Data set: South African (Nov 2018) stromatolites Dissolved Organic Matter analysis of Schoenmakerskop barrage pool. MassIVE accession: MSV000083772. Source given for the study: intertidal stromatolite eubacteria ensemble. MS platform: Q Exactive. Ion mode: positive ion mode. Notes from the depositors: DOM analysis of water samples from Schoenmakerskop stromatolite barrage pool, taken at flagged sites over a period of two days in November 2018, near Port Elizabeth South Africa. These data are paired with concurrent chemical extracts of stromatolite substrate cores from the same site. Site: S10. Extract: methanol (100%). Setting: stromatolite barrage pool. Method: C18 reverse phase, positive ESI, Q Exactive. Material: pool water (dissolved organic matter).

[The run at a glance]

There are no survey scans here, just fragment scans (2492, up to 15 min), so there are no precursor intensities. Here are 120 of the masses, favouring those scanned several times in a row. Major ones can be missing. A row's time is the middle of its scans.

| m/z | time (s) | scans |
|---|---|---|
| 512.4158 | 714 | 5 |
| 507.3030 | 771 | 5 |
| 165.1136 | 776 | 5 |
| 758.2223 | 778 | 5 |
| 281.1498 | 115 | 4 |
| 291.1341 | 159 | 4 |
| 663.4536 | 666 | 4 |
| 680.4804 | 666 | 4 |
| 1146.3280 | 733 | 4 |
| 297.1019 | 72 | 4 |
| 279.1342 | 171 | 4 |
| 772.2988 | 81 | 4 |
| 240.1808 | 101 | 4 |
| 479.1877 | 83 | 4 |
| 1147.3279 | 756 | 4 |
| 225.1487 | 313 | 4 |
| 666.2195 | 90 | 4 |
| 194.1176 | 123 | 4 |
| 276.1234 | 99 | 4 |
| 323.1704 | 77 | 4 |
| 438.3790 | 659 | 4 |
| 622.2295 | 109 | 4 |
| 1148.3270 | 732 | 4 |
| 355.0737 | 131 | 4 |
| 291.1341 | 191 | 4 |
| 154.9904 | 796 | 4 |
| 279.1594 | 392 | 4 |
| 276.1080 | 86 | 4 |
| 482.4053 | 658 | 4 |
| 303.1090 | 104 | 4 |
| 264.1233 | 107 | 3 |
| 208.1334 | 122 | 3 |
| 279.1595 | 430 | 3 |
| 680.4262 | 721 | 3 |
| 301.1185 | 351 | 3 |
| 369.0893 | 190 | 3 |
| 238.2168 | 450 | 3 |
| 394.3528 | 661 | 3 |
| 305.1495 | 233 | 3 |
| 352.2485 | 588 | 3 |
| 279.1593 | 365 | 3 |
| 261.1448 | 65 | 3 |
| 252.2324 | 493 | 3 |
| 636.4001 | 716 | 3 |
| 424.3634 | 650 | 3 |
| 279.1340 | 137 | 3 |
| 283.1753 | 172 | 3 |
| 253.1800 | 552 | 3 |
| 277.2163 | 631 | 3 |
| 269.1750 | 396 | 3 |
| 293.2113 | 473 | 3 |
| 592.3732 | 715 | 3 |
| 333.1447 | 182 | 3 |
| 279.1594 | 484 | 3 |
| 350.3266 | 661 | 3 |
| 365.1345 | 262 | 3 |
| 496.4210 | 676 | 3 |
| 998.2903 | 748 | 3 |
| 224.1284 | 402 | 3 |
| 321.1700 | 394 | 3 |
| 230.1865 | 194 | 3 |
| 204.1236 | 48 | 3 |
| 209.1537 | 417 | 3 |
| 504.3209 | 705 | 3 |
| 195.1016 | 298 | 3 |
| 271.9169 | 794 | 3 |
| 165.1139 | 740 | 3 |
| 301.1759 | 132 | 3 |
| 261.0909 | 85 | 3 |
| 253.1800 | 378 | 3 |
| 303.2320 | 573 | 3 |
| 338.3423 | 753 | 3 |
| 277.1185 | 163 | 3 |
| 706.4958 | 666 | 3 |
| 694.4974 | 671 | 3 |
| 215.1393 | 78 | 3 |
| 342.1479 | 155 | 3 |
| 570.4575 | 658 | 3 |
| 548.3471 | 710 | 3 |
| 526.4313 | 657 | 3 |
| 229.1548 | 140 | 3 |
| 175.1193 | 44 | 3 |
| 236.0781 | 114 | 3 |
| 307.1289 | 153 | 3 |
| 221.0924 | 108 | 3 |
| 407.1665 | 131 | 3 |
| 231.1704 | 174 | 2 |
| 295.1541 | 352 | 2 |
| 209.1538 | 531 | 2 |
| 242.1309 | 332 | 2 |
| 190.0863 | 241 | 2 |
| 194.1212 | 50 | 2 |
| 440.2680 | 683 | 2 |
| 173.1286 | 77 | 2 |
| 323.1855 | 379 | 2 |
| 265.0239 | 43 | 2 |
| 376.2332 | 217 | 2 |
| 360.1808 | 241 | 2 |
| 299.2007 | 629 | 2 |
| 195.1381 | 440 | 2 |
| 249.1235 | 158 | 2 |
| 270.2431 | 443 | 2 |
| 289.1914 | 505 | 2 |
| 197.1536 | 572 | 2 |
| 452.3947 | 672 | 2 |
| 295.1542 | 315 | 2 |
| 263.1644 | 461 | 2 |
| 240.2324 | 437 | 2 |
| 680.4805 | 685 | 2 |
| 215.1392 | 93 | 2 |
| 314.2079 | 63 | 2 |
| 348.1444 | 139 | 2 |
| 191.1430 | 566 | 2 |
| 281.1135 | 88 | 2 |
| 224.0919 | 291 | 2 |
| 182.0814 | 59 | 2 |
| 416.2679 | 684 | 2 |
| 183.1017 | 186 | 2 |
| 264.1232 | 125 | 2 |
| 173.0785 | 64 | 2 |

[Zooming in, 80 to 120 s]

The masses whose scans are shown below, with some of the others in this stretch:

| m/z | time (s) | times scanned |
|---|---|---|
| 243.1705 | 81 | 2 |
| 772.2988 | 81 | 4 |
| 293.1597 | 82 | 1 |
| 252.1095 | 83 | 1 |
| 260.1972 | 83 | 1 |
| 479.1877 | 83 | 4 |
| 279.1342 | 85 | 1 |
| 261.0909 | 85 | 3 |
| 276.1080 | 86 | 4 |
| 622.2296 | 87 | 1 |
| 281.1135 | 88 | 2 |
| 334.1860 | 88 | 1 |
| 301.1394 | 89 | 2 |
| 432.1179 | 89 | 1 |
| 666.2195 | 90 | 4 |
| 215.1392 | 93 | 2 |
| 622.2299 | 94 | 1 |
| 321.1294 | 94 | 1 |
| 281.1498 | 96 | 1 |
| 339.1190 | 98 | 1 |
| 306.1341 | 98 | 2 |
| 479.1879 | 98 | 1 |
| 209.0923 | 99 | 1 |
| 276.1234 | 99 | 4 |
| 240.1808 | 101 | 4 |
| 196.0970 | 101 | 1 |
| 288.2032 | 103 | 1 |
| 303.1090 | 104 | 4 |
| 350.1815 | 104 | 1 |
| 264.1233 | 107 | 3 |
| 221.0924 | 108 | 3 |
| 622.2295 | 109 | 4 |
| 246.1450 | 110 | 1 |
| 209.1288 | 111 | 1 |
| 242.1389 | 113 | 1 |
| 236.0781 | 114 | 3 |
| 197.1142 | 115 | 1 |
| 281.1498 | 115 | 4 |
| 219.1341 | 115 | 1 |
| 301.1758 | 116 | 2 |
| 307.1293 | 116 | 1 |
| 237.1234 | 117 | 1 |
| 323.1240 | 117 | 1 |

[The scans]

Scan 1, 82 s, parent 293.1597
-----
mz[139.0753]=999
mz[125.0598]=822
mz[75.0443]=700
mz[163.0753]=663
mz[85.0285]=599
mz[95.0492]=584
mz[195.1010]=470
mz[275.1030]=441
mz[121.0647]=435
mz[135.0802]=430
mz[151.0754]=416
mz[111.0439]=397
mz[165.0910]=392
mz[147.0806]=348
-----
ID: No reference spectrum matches. Formula: undetermined. Small ions: 85.0285 C4H5O2+, 75.0443 C3H7O2+.

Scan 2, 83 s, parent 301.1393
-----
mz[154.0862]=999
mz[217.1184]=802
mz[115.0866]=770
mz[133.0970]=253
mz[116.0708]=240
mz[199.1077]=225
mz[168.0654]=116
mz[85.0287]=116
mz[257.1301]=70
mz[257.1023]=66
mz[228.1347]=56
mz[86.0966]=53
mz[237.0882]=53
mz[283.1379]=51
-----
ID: C13H21N2O6+; most likely C13H20N2O6 as [M+H]+. No structure assigned. Estimated probability 0.77.
Fragment ions:
- 85.0287 = C4H5O2+
- 86.0966 = C5H12N+
- 115.0866 = C5H11N2O+
- 116.0708 = C5H10NO2+
- 154.0862 = C8H12NO2+
- 168.0654 = C8H10NO3+
- 199.1077 = C9H15N2O3+
- 217.1184 = C9H17N2O4+ loss of C4H4O2
- 257.1023 = C12H17O6+ loss of CH4N2

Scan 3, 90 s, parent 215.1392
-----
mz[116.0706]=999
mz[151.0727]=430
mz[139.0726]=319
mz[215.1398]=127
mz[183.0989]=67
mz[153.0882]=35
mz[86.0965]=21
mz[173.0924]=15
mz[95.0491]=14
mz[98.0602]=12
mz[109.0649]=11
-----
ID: C10H19N2O3+; most likely C10H18N2O3 as [M+H]+. No structure assigned. Estimated probability 0.86.
Fragment ions:
- 116.0706 = C5H10NO2+ loss of C5H9NO
- 215.1398 = precursor
Candidates for C10H18N2O3 [M+H]+, with the chance of each:
- 1-[2-(propan-2-ylamino)acetyl]pyrrolidine-2-carboxylic acid, CC(C)NCC(=O)N1CCCC1C(=O)O (8%)
- Valylproline, CC(C)C(N)C(=O)N1CCCC1C(=O)O (5%)
- something else (87%)

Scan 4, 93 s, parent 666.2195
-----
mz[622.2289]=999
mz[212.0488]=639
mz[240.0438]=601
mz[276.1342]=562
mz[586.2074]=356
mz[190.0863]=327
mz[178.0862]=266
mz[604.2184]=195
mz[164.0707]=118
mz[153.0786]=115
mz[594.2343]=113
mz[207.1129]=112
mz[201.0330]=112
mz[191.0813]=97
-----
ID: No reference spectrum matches. Formula: undetermined. Precursor loses CO2 to 622.2289.

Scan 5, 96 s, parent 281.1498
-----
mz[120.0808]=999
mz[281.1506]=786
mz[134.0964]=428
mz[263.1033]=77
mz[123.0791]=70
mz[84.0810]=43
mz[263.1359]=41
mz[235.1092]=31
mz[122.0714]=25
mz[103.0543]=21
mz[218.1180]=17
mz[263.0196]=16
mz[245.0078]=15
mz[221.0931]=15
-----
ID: C14H21N2O4+; most likely C14H20N2O4 as [M+H]+. No structure assigned. A better scan would help confirm this. Estimated probability 0.79.
Fragment ions:
- 84.0810 = C5H10N+
- 120.0808 = C8H10N+
- 134.0964 = C9H12N+
- 281.1506 = precursor
Candidates for C14H20N2O4 [M+H]+, with the chance of each:
- CNC(Cc1ccccc1)C(=O)NC(C(=O)O)C(C)O (9%)
- 2-[[4-(dimethylamino)phenyl]methylamino]pentanedioic acid, CN(C)c1ccc(CNC(CCC(=O)O)C(=O)O)cc1 (4%)
- something else (87%)

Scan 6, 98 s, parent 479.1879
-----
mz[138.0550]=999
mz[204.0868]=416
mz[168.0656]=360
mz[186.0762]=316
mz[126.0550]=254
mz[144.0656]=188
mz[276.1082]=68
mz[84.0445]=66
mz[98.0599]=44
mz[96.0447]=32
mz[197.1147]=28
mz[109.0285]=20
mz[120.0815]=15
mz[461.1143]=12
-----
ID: Likely (NAG)(NAM)-None, CC(=O)NC1C(OC2C(CO)OC(O)C(NC(C)=O)C2OC(C)C(=O)O)OC(CO)C(O)C1O or a close isomer (C19H32N2O13, [M+H-H2O]+). Estimated probability 0.82.
Fragment ions:
- 84.0445 = C4H6NO+
- 98.0599 = C5H8NO+
- 126.0550 = C6H8NO2+
- 138.0550 = C7H8NO2+
- 144.0656 = C6H10NO3+
- 168.0656 = C8H10NO3+
- 186.0762 = C8H12NO4+
- 204.0868 = C8H14NO5+
- 276.1082 = C11H18NO7+
Candidates, with the chance of each:
- (NAG)(NAM)-None, CC(=O)NC1C(OC2C(CO)OC(O)C(NC(C)=O)C2OC(C)C(=O)O)OC(CO)C(O)C1O as [M+H-H2O]+ (48%)
- (NAG)(anNAM)-None, CC(=O)NC1C(OC2C3COC(O3)C(NC(C)=O)C2OC(C)C(=O)O)OC(CO)C(O)C1O as [M+H]+ (7%)
- beta-MurNAc-(1->4)-GlcpNAc, CC(=O)NC1C(O)OC(CO)C(OC2OC(CO)C(O)C(OC(C)C(=O)O)C2NC(C)=O)C1O as [M+H-H2O]+ (7%)
- CC(=O)NC1C(OC(=O)C(C)OC2C(O)C(CO)OC(O)C2NC(C)=O)OC(CO)C(O)C1O as [M+H-H2O]+ (3%)
- something else (35%)

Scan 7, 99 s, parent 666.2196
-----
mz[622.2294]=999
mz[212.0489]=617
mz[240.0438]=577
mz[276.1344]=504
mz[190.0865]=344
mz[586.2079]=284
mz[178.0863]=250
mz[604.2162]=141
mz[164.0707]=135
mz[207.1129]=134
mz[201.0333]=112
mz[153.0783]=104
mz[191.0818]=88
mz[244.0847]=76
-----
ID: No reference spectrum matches. Formula: undetermined. Precursor loses CO2 to 622.2294.

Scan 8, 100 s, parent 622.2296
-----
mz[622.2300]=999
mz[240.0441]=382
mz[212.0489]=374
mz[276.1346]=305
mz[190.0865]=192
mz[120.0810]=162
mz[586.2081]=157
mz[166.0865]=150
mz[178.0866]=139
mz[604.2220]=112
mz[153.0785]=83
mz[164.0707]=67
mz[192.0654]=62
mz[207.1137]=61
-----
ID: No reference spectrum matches. Formula: undetermined. Precursor loses 2 H2O to 586.2081. Small ions: 166.0865 C9H12NO2+, 120.0810 C8H10N+.

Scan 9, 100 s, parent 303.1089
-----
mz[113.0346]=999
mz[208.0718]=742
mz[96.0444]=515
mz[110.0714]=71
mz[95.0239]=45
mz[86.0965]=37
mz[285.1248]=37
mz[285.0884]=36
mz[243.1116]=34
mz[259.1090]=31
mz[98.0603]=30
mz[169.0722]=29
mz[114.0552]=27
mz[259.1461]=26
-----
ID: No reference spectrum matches. Ranked ion formulas (unconfirmed): C14H15N4O4+ 0.63. Top candidate: [M+H]+ of C14H14N4O4. Under C14H15N4O4+: peaks explained: 208.0718 C9H10N3O3+, 113.0346 C4H5N2O2+, 110.0714 C5H8N3+, 96.0444 C5H6NO+, 95.0239 C4H3N2O+.

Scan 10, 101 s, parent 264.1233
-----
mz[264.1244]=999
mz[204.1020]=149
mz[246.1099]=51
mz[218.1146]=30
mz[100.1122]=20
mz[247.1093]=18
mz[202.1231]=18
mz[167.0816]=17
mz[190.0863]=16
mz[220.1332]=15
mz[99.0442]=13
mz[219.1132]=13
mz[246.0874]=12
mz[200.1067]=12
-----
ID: C14H18NO4+; most likely C14H17NO4 as [M+H]+. No structure assigned. Estimated probability 0.74.
Fragment ions:
- 99.0442 = C5H7O2+
- 100.1122 = C6H14N+
- 190.0863 = C11H12NO2+ loss of C3H6O2
- 200.1067 = C13H14NO+ loss of CH2O2 + H2O
- 202.1231 = C13H16NO+ loss of CH2O3
- 204.1020 = C12H14NO2+ loss of C2H4O2
- 220.1332 = C13H18NO2+ loss of CO2
- 264.1244 = precursor

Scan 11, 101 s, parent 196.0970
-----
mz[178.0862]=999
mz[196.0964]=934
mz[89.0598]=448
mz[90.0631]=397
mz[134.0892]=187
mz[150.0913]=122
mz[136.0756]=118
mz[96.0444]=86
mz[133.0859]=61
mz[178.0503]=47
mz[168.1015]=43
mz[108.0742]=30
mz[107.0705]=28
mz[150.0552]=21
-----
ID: C10H14NO3+; most likely C10H13NO3 as [M+H]+. No structure assigned. Estimated probability 0.88.
Fragment ions:
- 89.0598 = C4H9O2+
- 96.0444 = C5H6NO+
- 136.0756 = C8H10NO+ loss of C2H4O2
- 150.0913 = C9H12NO+ loss of CH2O2
- 168.1015 = C9H14NO2+ loss of CO
- 178.0862 = C10H12NO2+ loss of H2O
- 196.0964 = precursor

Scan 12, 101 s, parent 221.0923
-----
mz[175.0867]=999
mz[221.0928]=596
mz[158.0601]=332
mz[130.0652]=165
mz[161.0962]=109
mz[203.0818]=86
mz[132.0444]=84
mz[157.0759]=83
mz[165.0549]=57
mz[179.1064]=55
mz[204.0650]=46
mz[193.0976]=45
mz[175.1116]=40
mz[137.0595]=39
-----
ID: Tentatively Oxindolylalanine, NC(CC1C(=O)Nc2ccccc21)C(=O)O (C11H12N2O3, [M+H]+). Estimated probability 0.61.
Fragment ions:
- 130.0652 = C9H8N+ loss of C2H5NO3
- 132.0444 = C8H6NO+ loss of C3H7NO2
- 157.0759 = C10H9N2+ loss of CH2O2 + H2O
- 158.0601 = C10H8NO+ loss of CH5NO2
- 165.0549 = C9H9O3+ loss of C2H4N2
- 175.0867 = C10H11N2O+ loss of CH2O2
- 193.0976 = C10H13N2O2+ loss of CO
- 203.0818 = C11H11N2O2+ loss of H2O
- 204.0650 = C11H10NO3+ loss of NH3
- 221.0928 = precursor
Candidates for C11H12N2O3 [M+H]+, with the chance of each:
- Oxindolylalanine, NC(CC1C(=O)Nc2ccccc21)C(=O)O (61%)
- O=C(O)C1CC2c3ccccc3NOC2N1 (4%)
- 2-(3-amino-2-oxo-3,4-dihydro-1H-quinolin-4-yl)acetic acid, NC1C(=O)Nc2ccccc2C1CC(=O)O (4%)
- O=C(O)C1CC2(O)c3ccccc3NC2N1 (3%)
- something else (28%)

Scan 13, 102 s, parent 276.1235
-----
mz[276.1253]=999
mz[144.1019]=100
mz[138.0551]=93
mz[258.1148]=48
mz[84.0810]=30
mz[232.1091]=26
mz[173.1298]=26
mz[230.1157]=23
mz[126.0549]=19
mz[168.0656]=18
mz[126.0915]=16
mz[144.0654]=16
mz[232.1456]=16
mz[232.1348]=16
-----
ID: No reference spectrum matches. Formula: undetermined. Small ions: 168.0656 C8H10NO3+, 144.1019 C7H14NO2+, 144.0654 C6H10NO3+, 138.0551 C7H8NO2+, 126.0915 C7H12NO+, 126.0549 C6H8NO2+, 84.0810 C5H10N+.

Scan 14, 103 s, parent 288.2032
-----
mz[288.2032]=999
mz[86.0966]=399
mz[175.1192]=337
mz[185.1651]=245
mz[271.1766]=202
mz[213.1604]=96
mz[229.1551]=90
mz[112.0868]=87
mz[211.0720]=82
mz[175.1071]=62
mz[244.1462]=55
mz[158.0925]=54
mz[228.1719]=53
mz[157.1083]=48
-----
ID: C12H26N5O3+; most likely C12H25N5O3 as [M+H]+. No structure assigned. Estimated probability 0.94.
Fragment ions:
- 86.0966 = C5H12N+
- 112.0868 = C5H10N3+
- 157.1083 = C6H13N4O+
- 158.0925 = C6H12N3O2+
- 175.1071 = C7H15N2O3+
- 175.1192 = C6H15N4O2+
- 185.1651 = C10H21N2O+
- 213.1604 = C11H21N2O2+ loss of CH5N3O
- 229.1551 = C11H21N2O3+ loss of CH5N3
- 271.1766 = C12H23N4O3+ loss of NH3
- 288.2032 = precursor
Candidates for C12H25N5O3 [M+H]+, with the chance of each:
- LR dipeptide, CC(C)CC(N)C(=O)NC(CCCN=C(N)N)C(=O)O (24%)
- isoleucylarginine, CCC(C)C(N)C(=O)NC(CCCN=C(N)N)C(=O)O (13%)
- something else (63%)

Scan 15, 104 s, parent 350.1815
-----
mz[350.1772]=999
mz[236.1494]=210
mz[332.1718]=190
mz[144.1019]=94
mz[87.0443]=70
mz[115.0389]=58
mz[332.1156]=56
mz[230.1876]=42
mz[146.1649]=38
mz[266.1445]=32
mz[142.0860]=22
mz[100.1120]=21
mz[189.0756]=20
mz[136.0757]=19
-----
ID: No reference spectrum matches. Formula: undetermined. Precursor loses H2O to 332.1718. Small ions: 146.1649 C7H20N3+, 144.1019 C7H14NO2+, 142.0860 C7H12NO2+, 136.0757 C8H10NO+, 115.0389 C5H7O3+, 100.1120 C6H14N+, 87.0443 C4H7O2+.

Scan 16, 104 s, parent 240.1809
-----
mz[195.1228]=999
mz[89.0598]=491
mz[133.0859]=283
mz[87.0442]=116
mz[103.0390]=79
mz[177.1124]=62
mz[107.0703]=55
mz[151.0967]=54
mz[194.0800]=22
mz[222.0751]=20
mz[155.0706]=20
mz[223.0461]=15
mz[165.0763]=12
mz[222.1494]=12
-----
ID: C10H26NO5+; most likely C10H22O5 as [M+NH4]+. No structure assigned. Estimated probability 0.94.
Fragment ions:
- 87.0442 = C4H7O2+
- 89.0598 = C4H9O2+
- 103.0390 = C4H7O3+
- 107.0703 = C4H11O3+
- 151.0967 = C6H15O4+ loss of C4H11NO
- 177.1124 = C8H17O4+
- 195.1228 = C8H19O5+ loss of C2H7N
Candidates for C10H22O5 [M+NH4]+, with the chance of each:
- 3,6,9,12-Tetraoxatetradecan-1-ol, CCOCCOCCOCCOCCO (43%)
- something else (57%)

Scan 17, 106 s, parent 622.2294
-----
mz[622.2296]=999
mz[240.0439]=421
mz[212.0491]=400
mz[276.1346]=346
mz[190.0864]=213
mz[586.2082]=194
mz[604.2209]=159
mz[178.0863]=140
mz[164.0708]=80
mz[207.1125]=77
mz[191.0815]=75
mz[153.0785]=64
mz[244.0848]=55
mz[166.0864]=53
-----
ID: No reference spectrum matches. Formula: undetermined. Precursor loses 2 H2O to 586.2082. Small ions: 166.0864 C9H12NO2+.

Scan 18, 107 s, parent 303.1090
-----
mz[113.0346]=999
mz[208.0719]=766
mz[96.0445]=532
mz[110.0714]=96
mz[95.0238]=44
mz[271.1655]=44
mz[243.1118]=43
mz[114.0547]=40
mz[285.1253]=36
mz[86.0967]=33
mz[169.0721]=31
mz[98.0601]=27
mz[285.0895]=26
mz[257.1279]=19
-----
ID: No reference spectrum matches. Ranked ion formulas (unconfirmed): C14H15N4O4+ 0.64. Top candidate: [M+H]+ of C14H14N4O4. Under C14H15N4O4+: peaks explained: 208.0719 C9H10N3O3+, 113.0346 C4H5N2O2+, 110.0714 C5H8N3+, 96.0445 C5H6NO+, 95.0238 C4H3N2O+.

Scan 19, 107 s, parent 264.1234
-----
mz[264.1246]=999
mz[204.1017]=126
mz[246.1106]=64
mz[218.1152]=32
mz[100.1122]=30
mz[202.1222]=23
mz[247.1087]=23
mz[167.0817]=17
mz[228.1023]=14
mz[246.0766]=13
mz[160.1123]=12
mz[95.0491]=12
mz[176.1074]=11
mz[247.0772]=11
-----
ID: C14H18NO4+; most likely C14H17NO4 as [M+H]+. No structure assigned. Estimated probability 0.76.
Fragment ions:
- 95.0491 = C6H7O+
- 100.1122 = C6H14N+
- 160.1123 = C11H14N+
- 176.1074 = C11H14NO+ loss of C3H4O3
- 202.1222 = C13H16NO+ loss of CH2O3
- 204.1017 = C12H14NO2+ loss of C2H4O2
- 228.1023 = C14H14NO2+ loss of 2 H2O
- 264.1246 = precursor

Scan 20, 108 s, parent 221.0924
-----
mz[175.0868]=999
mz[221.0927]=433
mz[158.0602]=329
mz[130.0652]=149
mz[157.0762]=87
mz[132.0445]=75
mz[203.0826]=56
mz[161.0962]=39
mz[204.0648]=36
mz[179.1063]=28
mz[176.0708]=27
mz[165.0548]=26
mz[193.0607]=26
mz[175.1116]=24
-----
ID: Tentatively Oxindolylalanine, NC(CC1C(=O)Nc2ccccc21)C(=O)O (C11H12N2O3, [M+H]+). Estimated probability 0.63.
Fragment ions:
- 130.0652 = C9H8N+ loss of C2H5NO3
- 132.0445 = C8H6NO+ loss of C3H7NO2
- 157.0762 = C10H9N2+ loss of CH2O2 + H2O
- 158.0602 = C10H8NO+ loss of CH5NO2
- 175.0868 = C10H11N2O+ loss of CH2O2
- 221.0927 = precursor
Candidates for C11H12N2O3 [M+H]+, with the chance of each:
- Oxindolylalanine, NC(CC1C(=O)Nc2ccccc21)C(=O)O (63%)
- O=C(O)C1CC2c3ccccc3NOC2N1 (4%)
- 2-(3-amino-2-oxo-3,4-dihydro-1H-quinolin-4-yl)acetic acid, NC1C(=O)Nc2ccccc2C1CC(=O)O (4%)
- O=C(O)C1CC2(O)c3ccccc3NC2N1 (3%)
- something else (26%)

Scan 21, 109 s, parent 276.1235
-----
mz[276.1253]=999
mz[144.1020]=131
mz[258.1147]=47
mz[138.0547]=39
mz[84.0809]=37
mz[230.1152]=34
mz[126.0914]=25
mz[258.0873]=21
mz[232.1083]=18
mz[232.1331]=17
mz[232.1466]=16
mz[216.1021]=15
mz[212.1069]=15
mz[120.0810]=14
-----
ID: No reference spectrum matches. Formula: undetermined. Precursor loses CO2 to 232.1331, C2H4O2 to 216.1021, CH2O2 + H2O to 212.1069. Small ions: 144.1020 C7H14NO2+, 138.0547 C7H8NO2+, 126.0914 C7H12NO+, 120.0810 C8H10N+, 84.0809 C5H10N+.

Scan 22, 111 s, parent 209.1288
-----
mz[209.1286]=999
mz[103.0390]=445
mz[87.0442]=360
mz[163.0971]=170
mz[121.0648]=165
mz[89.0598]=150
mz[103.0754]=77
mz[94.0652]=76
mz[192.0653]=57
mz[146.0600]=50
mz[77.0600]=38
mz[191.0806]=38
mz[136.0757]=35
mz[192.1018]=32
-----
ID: Ion formula probably C11H17N2O2+. Estimated probability 0.72.
Fragment ions:
- 77.0600 = C3H9O2+
- 87.0442 = C4H7O2+
- 94.0652 = C6H8N+
- 103.0754 = C5H11O2+
- 121.0648 = C8H9O+ loss of C3H8N2O
- 136.0757 = C8H10NO+ loss of C3H7NO
- 146.0600 = C9H8NO+
- 192.1018 = C11H14NO2+ loss of NH3
- 209.1286 = precursor

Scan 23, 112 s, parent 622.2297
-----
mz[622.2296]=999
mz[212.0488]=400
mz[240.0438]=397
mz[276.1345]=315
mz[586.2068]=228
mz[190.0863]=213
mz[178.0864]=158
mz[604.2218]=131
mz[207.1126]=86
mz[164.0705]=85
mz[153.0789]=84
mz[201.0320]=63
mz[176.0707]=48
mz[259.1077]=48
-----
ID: Ion C29H35F3N5O5S+; neutral C29H34F3N5O5S, RDBE 14; structure open.
Fragment ions:
- 164.0705 = C9H10NO2+
- 176.0707 = C10H10NO2+
- 190.0863 = C11H12NO2+
- 207.1126 = C11H15N2O2+
- 586.2068 = C29H32F2N4O5S+•
- 604.2218 = C29H33F3N5O4S+ loss of H2O
- 622.2296 = precursor

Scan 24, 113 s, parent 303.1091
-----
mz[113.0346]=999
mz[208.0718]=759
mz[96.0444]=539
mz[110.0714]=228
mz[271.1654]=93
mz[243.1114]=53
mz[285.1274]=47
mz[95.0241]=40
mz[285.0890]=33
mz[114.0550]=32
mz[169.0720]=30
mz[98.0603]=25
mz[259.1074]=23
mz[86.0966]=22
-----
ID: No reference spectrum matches. Ranked ion formulas (unconfirmed): C14H15N4O4+ 0.65. Top candidate: [M+H]+ of C14H14N4O4. Under C14H15N4O4+: assigned product ions: 208.0718 C9H10N3O3+, 113.0346 C4H5N2O2+, 110.0714 C5H8N3+, 96.0444 C5H6NO+, 95.0241 C4H3N2O+.

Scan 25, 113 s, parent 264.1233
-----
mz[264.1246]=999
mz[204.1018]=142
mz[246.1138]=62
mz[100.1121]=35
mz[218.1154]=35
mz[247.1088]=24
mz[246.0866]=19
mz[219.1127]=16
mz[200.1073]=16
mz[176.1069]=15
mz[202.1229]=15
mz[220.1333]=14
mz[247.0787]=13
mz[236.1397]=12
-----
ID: C14H18NO4+; most likely C14H17NO4 as [M+H]+. No structure assigned. Estimated probability 0.75.
Fragment ions:
- 100.1121 = C6H14N+
- 176.1069 = C11H14NO+ loss of C3H4O3
- 200.1073 = C13H14NO+ loss of CH2O2 + H2O
- 202.1229 = C13H16NO+ loss of CH2O3
- 204.1018 = C12H14NO2+ loss of C2H4O2
- 220.1333 = C13H18NO2+ loss of CO2
- 264.1246 = precursor

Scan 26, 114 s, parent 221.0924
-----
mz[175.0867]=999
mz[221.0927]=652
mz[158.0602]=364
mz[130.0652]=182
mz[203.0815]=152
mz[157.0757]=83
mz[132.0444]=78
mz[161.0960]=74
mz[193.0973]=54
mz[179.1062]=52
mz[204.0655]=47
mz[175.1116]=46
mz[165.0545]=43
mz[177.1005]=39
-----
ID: Tentatively Oxindolylalanine, NC(CC1C(=O)Nc2ccccc21)C(=O)O (C11H12N2O3, [M+H]+). Estimated probability 0.61.
Fragment ions:
- 130.0652 = C9H8N+ loss of C2H5NO3
- 132.0444 = C8H6NO+ loss of C3H7NO2
- 157.0757 = C10H9N2+ loss of CH2O2 + H2O
- 158.0602 = C10H8NO+ loss of CH5NO2
- 165.0545 = C9H9O3+ loss of C2H4N2
- 175.0867 = C10H11N2O+ loss of CH2O2
- 193.0973 = C10H13N2O2+ loss of CO
- 203.0815 = C11H11N2O2+ loss of H2O
- 204.0655 = C11H10NO3+ loss of NH3
- 221.0927 = precursor
Candidates for C11H12N2O3 [M+H]+, with the chance of each:
- Oxindolylalanine, NC(CC1C(=O)Nc2ccccc21)C(=O)O (61%)
- O=C(O)C1CC2c3ccccc3NOC2N1 (4%)
- 2-(3-amino-2-oxo-3,4-dihydro-1H-quinolin-4-yl)acetic acid, NC1C(=O)Nc2ccccc2C1CC(=O)O (4%)
- O=C(O)C1CC2(O)c3ccccc3NC2N1 (3%)
- something else (28%)

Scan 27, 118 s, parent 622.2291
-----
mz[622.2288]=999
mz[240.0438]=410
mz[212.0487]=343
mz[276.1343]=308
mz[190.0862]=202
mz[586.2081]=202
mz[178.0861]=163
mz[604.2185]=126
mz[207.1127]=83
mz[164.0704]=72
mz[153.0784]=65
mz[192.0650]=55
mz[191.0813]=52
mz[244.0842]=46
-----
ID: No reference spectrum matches. Formula: undetermined. Precursor loses H2O to 604.2185, 2 H2O to 586.2081.

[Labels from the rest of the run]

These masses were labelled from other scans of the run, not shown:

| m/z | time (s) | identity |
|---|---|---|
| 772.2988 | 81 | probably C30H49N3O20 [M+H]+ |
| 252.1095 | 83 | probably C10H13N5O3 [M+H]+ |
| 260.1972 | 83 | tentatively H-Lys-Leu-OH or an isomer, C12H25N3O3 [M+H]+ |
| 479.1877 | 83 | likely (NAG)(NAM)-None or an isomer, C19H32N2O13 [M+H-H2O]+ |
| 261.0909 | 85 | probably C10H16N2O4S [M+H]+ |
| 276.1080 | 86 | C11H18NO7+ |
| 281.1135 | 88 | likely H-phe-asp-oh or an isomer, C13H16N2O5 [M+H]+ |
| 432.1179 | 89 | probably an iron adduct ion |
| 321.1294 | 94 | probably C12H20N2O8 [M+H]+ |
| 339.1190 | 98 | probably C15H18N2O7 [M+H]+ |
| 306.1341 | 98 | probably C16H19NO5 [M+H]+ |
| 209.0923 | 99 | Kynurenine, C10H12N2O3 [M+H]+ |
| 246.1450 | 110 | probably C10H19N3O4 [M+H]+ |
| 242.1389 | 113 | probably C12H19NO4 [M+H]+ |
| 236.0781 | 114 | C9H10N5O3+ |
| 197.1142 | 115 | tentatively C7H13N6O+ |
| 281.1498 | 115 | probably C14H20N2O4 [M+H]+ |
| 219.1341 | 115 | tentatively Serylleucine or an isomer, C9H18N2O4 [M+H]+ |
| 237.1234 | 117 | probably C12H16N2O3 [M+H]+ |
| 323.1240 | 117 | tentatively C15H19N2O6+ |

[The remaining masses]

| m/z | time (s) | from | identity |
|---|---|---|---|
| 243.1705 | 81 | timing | probably [M+H-NH3]+ of the molecule that gives 260.1972 (tentatively H-Lys-Leu-OH or an isomer) |
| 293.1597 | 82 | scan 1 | unknown |
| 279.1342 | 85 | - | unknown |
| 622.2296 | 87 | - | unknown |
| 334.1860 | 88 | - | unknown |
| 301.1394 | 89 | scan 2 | probably C13H20N2O6 [M+H]+ |
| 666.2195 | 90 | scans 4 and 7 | unknown |
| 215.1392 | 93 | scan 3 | probably C10H18N2O3 [M+H]+ |
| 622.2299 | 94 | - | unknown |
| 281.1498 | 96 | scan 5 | probably C14H20N2O4 [M+H]+ |
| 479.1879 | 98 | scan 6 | likely (NAG)(NAM)-None or an isomer, C19H32N2O13 [M+H-H2O]+ |
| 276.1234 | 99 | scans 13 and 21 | unknown |
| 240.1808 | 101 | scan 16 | probably C10H22O5 [M+NH4]+ |
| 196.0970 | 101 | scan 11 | probably C10H13NO3 [M+H]+ |
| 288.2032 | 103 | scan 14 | probably C12H25N5O3 [M+H]+ |
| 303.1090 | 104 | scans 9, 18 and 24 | unknown |
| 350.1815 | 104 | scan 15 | unknown |
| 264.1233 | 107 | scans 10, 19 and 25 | probably C14H17NO4 [M+H]+ |
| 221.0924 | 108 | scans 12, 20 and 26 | tentatively Oxindolylalanine, C11H12N2O3 [M+H]+ |
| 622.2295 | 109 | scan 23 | C29H35F3N5O5S+ |
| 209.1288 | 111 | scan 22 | tentatively C11H17N2O2+ |
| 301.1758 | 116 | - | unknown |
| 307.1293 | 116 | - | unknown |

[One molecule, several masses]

- At 83 s, 2 masses probably come from one molecule, tentatively H-Lys-Leu-OH or an isomer (C12H25N3O3): 260.1972 [M+H]+ and 243.1705 [M+H-NH3]+.